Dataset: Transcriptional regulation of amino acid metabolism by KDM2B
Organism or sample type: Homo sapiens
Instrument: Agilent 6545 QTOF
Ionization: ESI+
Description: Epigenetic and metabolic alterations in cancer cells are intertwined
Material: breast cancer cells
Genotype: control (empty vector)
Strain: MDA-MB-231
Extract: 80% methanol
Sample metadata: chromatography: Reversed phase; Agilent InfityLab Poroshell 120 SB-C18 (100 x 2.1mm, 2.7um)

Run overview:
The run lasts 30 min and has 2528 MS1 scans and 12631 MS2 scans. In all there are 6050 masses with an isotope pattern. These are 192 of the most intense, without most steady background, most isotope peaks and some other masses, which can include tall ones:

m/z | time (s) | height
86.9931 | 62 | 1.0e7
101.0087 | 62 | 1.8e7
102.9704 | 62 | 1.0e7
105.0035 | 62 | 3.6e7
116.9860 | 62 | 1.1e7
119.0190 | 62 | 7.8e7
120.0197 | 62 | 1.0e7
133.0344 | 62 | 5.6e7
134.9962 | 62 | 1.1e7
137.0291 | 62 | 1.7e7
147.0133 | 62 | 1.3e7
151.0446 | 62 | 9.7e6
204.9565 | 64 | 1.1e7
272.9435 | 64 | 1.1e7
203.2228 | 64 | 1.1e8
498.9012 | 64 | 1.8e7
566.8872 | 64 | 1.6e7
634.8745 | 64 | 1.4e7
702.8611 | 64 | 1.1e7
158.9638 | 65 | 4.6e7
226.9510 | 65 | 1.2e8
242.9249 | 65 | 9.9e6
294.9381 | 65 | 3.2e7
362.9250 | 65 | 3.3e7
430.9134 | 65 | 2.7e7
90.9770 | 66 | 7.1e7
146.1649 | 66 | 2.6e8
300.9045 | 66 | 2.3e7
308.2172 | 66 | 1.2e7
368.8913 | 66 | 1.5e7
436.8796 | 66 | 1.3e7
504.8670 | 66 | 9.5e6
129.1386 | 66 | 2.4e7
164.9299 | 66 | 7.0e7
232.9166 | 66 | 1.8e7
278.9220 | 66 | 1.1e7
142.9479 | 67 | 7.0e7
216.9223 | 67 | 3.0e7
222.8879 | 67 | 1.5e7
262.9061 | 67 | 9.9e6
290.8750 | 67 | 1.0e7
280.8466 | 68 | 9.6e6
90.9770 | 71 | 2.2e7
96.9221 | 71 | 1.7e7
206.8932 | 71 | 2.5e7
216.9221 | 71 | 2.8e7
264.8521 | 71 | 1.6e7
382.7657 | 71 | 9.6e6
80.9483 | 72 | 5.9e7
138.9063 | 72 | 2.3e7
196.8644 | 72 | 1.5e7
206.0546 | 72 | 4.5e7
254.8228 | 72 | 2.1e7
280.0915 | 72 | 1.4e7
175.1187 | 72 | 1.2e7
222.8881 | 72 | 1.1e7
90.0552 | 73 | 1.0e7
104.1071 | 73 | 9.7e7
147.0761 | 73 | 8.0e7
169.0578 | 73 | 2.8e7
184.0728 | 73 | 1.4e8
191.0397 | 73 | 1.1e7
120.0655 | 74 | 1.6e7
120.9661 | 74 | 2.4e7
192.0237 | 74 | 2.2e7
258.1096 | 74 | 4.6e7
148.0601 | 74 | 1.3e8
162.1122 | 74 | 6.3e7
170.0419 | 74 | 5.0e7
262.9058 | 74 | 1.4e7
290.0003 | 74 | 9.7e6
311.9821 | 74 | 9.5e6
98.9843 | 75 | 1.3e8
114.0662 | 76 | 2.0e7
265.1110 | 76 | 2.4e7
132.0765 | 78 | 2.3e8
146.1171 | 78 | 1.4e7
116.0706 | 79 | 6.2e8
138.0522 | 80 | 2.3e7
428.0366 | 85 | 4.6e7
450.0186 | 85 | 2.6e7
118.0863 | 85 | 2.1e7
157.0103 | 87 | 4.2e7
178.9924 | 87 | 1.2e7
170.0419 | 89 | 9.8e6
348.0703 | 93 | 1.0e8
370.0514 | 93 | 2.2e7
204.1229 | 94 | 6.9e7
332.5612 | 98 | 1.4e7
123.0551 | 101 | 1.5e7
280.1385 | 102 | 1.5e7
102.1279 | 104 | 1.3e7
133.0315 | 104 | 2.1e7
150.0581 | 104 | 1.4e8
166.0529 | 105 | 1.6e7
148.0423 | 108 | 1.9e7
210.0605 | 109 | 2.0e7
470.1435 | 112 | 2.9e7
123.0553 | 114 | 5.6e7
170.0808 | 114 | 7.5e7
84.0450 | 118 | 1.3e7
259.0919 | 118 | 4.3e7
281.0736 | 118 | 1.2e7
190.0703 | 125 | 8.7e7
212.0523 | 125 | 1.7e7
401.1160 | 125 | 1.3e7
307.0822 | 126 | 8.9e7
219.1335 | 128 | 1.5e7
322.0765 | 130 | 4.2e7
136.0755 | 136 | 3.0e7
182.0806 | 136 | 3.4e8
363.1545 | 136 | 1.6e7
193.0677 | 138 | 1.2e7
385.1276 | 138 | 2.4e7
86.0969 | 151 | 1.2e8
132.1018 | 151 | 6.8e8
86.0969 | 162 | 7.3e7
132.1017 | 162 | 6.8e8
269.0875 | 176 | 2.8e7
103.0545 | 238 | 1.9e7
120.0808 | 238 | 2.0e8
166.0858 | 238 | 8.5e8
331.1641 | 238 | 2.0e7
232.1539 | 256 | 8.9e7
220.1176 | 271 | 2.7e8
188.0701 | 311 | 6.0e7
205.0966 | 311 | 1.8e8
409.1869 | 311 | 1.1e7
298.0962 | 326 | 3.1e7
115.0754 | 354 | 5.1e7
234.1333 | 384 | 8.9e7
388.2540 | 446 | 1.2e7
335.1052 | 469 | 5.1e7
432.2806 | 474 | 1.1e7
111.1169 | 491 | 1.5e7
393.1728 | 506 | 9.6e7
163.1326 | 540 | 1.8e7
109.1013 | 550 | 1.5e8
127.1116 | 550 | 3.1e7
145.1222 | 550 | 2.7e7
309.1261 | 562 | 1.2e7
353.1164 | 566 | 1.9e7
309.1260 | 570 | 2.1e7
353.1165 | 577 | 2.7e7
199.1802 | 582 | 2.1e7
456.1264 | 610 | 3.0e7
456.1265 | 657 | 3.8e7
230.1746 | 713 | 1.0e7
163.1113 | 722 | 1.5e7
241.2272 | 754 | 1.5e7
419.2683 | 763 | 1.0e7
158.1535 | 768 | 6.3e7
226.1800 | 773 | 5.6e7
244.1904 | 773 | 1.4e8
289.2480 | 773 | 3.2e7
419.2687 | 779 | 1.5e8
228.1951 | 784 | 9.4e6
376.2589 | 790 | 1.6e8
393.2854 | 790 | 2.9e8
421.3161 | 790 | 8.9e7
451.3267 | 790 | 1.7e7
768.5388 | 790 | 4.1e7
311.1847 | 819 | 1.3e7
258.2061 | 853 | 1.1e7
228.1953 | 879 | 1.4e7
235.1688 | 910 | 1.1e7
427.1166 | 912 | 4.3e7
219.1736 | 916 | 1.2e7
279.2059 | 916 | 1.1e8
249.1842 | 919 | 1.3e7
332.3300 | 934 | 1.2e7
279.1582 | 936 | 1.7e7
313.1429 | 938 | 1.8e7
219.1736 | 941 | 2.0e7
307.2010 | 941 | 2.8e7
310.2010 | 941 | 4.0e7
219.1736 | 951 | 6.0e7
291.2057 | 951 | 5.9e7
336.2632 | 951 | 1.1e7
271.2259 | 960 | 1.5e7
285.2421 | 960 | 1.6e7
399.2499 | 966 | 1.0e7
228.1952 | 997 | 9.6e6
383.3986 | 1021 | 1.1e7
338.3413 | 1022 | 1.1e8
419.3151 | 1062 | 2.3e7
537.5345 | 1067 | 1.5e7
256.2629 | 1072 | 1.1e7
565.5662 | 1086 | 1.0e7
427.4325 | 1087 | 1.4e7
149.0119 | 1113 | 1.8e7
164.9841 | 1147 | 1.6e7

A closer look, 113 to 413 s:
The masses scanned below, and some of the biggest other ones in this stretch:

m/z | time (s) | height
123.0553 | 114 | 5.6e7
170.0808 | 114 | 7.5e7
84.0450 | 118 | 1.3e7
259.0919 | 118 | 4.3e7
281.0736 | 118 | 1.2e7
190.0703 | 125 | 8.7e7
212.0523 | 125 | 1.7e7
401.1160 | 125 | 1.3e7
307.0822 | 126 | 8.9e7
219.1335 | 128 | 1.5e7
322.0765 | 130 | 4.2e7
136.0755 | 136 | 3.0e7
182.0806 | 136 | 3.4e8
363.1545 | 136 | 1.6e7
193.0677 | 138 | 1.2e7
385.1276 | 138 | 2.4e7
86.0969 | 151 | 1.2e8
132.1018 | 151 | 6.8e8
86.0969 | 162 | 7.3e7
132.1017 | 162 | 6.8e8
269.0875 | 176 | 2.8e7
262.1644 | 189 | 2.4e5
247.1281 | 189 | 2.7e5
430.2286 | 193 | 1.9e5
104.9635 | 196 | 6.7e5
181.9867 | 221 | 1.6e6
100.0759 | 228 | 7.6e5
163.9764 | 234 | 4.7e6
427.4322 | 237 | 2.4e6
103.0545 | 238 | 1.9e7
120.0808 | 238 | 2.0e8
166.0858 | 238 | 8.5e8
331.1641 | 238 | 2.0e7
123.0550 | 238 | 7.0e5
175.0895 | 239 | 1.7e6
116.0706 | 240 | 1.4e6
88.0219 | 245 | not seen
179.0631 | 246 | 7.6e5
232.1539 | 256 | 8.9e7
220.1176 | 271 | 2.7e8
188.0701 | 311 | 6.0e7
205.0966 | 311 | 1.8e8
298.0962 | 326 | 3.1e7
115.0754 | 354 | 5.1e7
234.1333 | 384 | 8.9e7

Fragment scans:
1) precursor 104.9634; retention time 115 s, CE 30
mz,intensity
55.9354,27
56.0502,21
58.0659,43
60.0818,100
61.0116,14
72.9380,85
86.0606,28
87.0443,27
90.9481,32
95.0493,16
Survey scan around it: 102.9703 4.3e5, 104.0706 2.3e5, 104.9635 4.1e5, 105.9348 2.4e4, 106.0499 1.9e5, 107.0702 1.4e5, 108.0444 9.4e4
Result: Likely iron adduct ion: FeCH5O2+. Estimated probability 0.97.

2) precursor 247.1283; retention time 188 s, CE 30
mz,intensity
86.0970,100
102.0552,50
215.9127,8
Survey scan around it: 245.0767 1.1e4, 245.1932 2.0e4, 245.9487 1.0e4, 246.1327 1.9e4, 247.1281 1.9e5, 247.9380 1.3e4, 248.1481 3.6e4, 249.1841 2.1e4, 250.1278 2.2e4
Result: C10H19N2O5+; most likely C10H18N2O5 as [M+H]+. No structure assigned. Estimated probability 0.99. Class: Carboxylic acids and derivatives.
Assigned peaks:
102.0552 C4H8NO2+
86.0970 C5H12N+
Ranked candidates for C10H18N2O5 [M+H]+:
Leu-Asp, CC(C)CC(N)C(=O)NC(CC(=O)O)C(=O)O, p=0.32
Ile-Asp, CCC(C)C(N)C(=O)NC(CC(=O)O)C(=O)O, p=0.11
none of these, p=0.57

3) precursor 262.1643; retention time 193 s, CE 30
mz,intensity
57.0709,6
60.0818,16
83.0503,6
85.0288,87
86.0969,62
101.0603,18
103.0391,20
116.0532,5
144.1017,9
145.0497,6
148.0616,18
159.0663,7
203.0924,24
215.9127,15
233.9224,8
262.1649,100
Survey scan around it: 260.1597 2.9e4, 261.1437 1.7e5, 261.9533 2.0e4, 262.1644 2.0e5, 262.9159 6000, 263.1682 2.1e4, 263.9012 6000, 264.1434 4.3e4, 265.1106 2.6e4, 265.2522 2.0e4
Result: acylcarnitine; CAR 5:0;O; C12H23NO5; [M+H]+.
Assigned peaks:
262.1649 C12H24NO5+ precursor
203.0924 C9H15O5+
159.0663 C7H11O4+
148.0616 C5H10NO4+
145.0497 C6H9O4+
144.1017 C7H14NO2+
103.0391 C4H7O3+
101.0603 C5H9O2+
86.0969 C5H12N+
85.0288 C4H5O2+
83.0503 C5H7O+
60.0818 C3H10N+
57.0709 C4H9+

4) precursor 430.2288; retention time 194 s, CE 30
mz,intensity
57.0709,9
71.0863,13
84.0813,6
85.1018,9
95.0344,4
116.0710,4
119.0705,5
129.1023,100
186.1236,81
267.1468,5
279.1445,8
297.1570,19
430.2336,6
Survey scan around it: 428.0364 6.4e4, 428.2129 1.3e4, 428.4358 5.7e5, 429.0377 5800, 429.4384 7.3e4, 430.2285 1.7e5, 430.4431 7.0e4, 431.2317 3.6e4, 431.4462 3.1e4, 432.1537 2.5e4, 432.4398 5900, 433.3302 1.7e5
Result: C18H32N5O7+; most likely C18H31N5O7 as [M+H]+. No structure assigned. Estimated probability 0.89.
Assigned peaks:
430.2336 C18H32N5O7+ precursor
297.1570 C13H21N4O4+
279.1445 C12H23O7+
267.1468 C12H19N4O3+
186.1236 C8H16N3O2+
129.1023 C6H13N2O+
119.0705 C5H11O3+
116.0710 C5H10NO2+
95.0344 C2H7O4+
85.1018 C6H13+
84.0813 C5H10N+
71.0863 C5H11+
57.0709 C4H9+
Ranked candidates for C18H31N5O7 [M+H]+:
NCCCCC(NC(=O)CNC(=O)C(N)CCC(=O)O)C(=O)N1CCCC1C(=O)O (in silico), p=0.07
NCCCCC(N)C(=O)NCC(=O)NC(CCC(=O)O)C(=O)N1CCCC1C(=O)O (in silico), p=0.03
none of these, p=0.90

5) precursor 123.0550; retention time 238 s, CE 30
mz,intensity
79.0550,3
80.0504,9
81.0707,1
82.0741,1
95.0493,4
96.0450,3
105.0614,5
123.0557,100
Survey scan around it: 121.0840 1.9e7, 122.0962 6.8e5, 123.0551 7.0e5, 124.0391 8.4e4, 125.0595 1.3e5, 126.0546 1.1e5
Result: Tentatively Nicotinamide, NC(=O)c1cccnc1 or a related isomer (C6H6N2O, [M+H]+).

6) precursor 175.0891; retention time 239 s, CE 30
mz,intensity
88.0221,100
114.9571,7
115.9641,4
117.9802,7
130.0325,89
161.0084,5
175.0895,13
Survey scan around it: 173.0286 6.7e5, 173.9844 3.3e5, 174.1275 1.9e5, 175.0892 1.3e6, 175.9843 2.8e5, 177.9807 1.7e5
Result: C7H15N2OS+; most likely C7H14N2OS as [M+H]+. No structure assigned. Estimated probability 0.89.
Assigned peaks:
175.0895 C7H15N2OS+ precursor
130.0325 C5H8NOS+
88.0221 C3H6NS+
Ranked candidates for C7H14N2OS [M+H]+:
N,N-dimethylmorpholine-4-carbothioamide, CN(C)C(=S)N1CCOCC1, p=0.37
none of these, p=0.63

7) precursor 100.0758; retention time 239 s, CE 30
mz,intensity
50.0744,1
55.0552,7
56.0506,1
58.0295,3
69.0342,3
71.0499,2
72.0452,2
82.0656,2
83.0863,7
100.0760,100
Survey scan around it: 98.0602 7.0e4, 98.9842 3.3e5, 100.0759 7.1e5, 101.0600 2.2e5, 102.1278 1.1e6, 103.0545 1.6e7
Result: Best ion formula, uncertain: C5H10NO+. Estimated probability 0.85.
Assigned peaks:
100.0760 C5H10NO+ precursor
82.0656 C5H8N+
72.0452 C3H6NO+
71.0499 C4H7O+
69.0342 C4H5O+
58.0295 C2H4NO+
56.0506 C3H6N+
55.0552 C4H7+

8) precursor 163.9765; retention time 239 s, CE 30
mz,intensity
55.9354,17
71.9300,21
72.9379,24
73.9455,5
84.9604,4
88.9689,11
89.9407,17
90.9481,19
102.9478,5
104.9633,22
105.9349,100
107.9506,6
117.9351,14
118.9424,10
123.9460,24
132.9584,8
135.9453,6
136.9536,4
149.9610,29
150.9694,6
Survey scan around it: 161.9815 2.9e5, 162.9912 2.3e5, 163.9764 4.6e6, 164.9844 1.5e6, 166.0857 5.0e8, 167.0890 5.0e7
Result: Likely inorganic or metal-containing ion. Estimated probability 0.80.

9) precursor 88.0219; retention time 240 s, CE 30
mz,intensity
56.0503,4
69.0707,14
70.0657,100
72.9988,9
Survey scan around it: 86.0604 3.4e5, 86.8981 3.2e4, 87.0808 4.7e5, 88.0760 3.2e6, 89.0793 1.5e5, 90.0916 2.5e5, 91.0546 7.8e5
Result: Unknown.

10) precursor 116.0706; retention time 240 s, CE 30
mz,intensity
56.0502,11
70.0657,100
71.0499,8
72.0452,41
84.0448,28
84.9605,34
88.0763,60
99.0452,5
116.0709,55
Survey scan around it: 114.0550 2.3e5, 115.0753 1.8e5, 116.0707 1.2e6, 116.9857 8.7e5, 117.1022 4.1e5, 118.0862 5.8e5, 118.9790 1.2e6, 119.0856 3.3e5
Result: C5H10NO2+; most likely C5H9NO2 as [M+H]+. No structure assigned. Estimated probability 0.77.
Assigned peaks:
116.0709 C5H10NO2+ precursor
99.0452 C5H7O2+
88.0763 C4H10NO+
84.0448 C4H6NO+
72.0452 C3H6NO+
71.0499 C4H7O+
70.0657 C4H8N+
56.0502 C3H6N+

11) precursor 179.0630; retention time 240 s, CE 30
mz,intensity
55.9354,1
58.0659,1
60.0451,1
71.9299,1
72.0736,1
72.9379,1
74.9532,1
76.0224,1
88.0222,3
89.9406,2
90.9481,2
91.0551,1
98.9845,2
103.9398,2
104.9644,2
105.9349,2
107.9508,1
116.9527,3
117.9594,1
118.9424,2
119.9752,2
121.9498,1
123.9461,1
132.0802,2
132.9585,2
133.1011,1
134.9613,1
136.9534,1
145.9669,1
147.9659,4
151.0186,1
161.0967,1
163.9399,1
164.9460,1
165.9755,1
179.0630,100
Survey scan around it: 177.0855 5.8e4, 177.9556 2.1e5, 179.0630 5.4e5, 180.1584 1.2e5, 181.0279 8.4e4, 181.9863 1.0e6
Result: Likely inorganic or metal-containing ion. Estimated probability 0.80.

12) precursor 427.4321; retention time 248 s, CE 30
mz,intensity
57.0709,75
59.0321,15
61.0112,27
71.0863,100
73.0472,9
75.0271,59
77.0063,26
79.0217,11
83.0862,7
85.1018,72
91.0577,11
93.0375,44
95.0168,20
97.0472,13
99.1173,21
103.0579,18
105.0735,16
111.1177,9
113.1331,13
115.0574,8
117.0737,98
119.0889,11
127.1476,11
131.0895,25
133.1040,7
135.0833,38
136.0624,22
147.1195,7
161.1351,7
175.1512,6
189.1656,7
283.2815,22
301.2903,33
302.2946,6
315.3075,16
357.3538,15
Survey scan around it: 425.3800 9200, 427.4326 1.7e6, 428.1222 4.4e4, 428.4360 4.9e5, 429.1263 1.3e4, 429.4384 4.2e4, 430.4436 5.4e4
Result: Fragments with one fitting formula: 136.0624 C5H6N5+, 113.1331 C8H17+, 111.1177 C8H15+, 99.1173 C7H15+, 85.1018 C6H13+, 83.0862 C6H11+, 71.0863 C5H11+.

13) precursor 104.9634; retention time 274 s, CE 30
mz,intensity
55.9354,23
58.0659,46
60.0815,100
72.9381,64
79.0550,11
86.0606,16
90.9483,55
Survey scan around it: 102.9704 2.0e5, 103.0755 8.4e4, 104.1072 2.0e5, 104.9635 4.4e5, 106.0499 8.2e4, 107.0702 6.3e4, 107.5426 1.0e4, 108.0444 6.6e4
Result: Likely iron adduct ion: FeCH5O2+. Estimated probability 0.97.

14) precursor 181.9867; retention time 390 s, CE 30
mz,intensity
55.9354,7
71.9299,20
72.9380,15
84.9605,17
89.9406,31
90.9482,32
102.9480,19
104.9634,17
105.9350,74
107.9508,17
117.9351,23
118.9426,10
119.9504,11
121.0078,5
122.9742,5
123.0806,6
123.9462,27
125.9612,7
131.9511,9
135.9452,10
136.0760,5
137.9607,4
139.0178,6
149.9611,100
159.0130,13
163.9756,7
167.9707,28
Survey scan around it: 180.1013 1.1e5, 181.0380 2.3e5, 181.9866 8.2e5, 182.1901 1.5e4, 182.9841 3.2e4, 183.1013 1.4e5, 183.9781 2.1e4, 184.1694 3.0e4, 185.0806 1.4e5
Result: Likely inorganic or metal-containing ion. Estimated probability 0.80.

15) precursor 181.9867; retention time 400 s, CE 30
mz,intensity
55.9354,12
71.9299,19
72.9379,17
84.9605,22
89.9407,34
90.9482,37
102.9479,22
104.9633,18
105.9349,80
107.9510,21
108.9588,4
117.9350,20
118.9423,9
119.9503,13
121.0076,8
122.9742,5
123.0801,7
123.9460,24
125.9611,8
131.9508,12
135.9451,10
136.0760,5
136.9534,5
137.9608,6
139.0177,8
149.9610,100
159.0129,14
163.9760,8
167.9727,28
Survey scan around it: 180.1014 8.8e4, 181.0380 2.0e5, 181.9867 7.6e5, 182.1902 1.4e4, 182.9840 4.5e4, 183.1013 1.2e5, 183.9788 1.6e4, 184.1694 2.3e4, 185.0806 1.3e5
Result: Likely inorganic or metal-containing ion. Estimated probability 0.80.

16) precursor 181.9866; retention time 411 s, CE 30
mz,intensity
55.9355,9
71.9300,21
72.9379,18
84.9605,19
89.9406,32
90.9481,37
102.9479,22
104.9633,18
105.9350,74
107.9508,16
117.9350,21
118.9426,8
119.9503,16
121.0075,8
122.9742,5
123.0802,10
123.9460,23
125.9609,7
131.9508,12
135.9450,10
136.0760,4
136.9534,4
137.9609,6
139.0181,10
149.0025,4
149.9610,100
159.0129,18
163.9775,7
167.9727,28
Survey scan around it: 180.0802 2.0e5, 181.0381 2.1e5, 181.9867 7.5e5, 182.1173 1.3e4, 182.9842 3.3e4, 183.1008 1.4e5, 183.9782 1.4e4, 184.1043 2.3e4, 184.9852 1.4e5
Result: Likely inorganic or metal-containing ion. Estimated probability 0.80.

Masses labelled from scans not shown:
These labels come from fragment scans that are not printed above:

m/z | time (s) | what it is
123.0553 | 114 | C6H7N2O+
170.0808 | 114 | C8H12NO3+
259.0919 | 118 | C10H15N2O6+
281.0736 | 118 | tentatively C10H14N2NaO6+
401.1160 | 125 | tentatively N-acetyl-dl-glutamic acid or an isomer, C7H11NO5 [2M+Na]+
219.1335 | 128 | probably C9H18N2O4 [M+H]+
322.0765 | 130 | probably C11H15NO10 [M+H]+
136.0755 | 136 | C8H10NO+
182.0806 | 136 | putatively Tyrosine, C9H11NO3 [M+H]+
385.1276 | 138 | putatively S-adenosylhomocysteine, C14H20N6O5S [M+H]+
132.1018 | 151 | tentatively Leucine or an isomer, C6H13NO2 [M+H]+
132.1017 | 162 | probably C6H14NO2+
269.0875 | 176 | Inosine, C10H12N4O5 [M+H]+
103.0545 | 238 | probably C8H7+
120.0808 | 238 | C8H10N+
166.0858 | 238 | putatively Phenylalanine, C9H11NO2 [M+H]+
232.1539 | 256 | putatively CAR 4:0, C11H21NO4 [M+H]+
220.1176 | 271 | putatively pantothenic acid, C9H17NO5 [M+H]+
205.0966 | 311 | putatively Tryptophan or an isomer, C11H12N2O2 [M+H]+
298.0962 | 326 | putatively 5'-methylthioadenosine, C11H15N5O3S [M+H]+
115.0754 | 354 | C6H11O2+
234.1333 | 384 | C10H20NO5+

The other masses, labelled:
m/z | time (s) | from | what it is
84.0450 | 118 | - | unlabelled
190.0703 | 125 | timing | probably [M+H]+ of the molecule that gives 401.1160 (tentatively N-acetyl-dl-glutamic acid or an isomer)
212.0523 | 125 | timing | probably [M+Na]+ of the molecule that gives 401.1160 (tentatively N-acetyl-dl-glutamic acid or an isomer)
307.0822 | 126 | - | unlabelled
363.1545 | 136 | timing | probably [2M+H]+ of the molecule that gives 182.0806 (putatively Tyrosine)
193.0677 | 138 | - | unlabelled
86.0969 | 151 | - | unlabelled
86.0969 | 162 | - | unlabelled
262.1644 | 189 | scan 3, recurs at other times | CAR 5:0;O, C12H23NO5 [M+H]+ (perhaps background, or a peak's tail)
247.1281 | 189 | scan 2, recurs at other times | probably C10H18N2O5 [M+H]+ (perhaps background, or a peak's tail)
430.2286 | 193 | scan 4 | probably C18H31N5O7 [M+H]+
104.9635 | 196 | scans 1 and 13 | probably an iron adduct ion
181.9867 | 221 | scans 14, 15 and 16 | probably an inorganic or metal-containing ion
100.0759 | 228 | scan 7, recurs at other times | tentatively C5H10NO+ (perhaps background, or a peak's tail)
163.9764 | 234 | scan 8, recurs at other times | probably an inorganic or metal-containing ion (perhaps background, or a peak's tail)
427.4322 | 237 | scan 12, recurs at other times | unlabelled (perhaps background, or a peak's tail)
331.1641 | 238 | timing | probably [2M+H]+ of the molecule that gives 166.0858 (putatively Phenylalanine)
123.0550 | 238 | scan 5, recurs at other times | tentatively Nicotinamide or an isomer, C6H6N2O [M+H]+ (perhaps background, or a peak's tail)
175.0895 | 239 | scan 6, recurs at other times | probably C7H14N2OS [M+H]+ (perhaps background, or a peak's tail)
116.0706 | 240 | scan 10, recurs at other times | probably C5H9NO2 [M+H]+ (perhaps background, or a peak's tail)
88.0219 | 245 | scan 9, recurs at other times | unlabelled (perhaps background, or a peak's tail)
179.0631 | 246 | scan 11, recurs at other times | probably an inorganic or metal-containing ion (perhaps background, or a peak's tail)
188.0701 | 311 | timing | probably [M+H-NH3]+ of the molecule that gives 205.0966 (putatively Tryptophan or an isomer)

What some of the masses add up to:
- At 125 s, 3 masses probably come from one molecule, tentatively N-acetyl-dl-glutamic acid or an isomer (C7H11NO5): 401.1160 [2M+Na]+, 190.0703 [M+H]+ and 212.0523 [M+Na]+.
- At 136 s, 2 masses probably come from one molecule, putatively Tyrosine (C9H11NO3): 182.0806 [M+H]+ and 363.1545 [2M+H]+.
- At 238 s, 2 masses probably come from one molecule, putatively Phenylalanine (C9H11NO2): 166.0858 [M+H]+ and 331.1641 [2M+H]+.
- At 311 s, 2 masses probably come from one molecule, putatively Tryptophan or an isomer (C11H12N2O2): 205.0966 [M+H]+ and 188.0701 [M+H-NH3]+.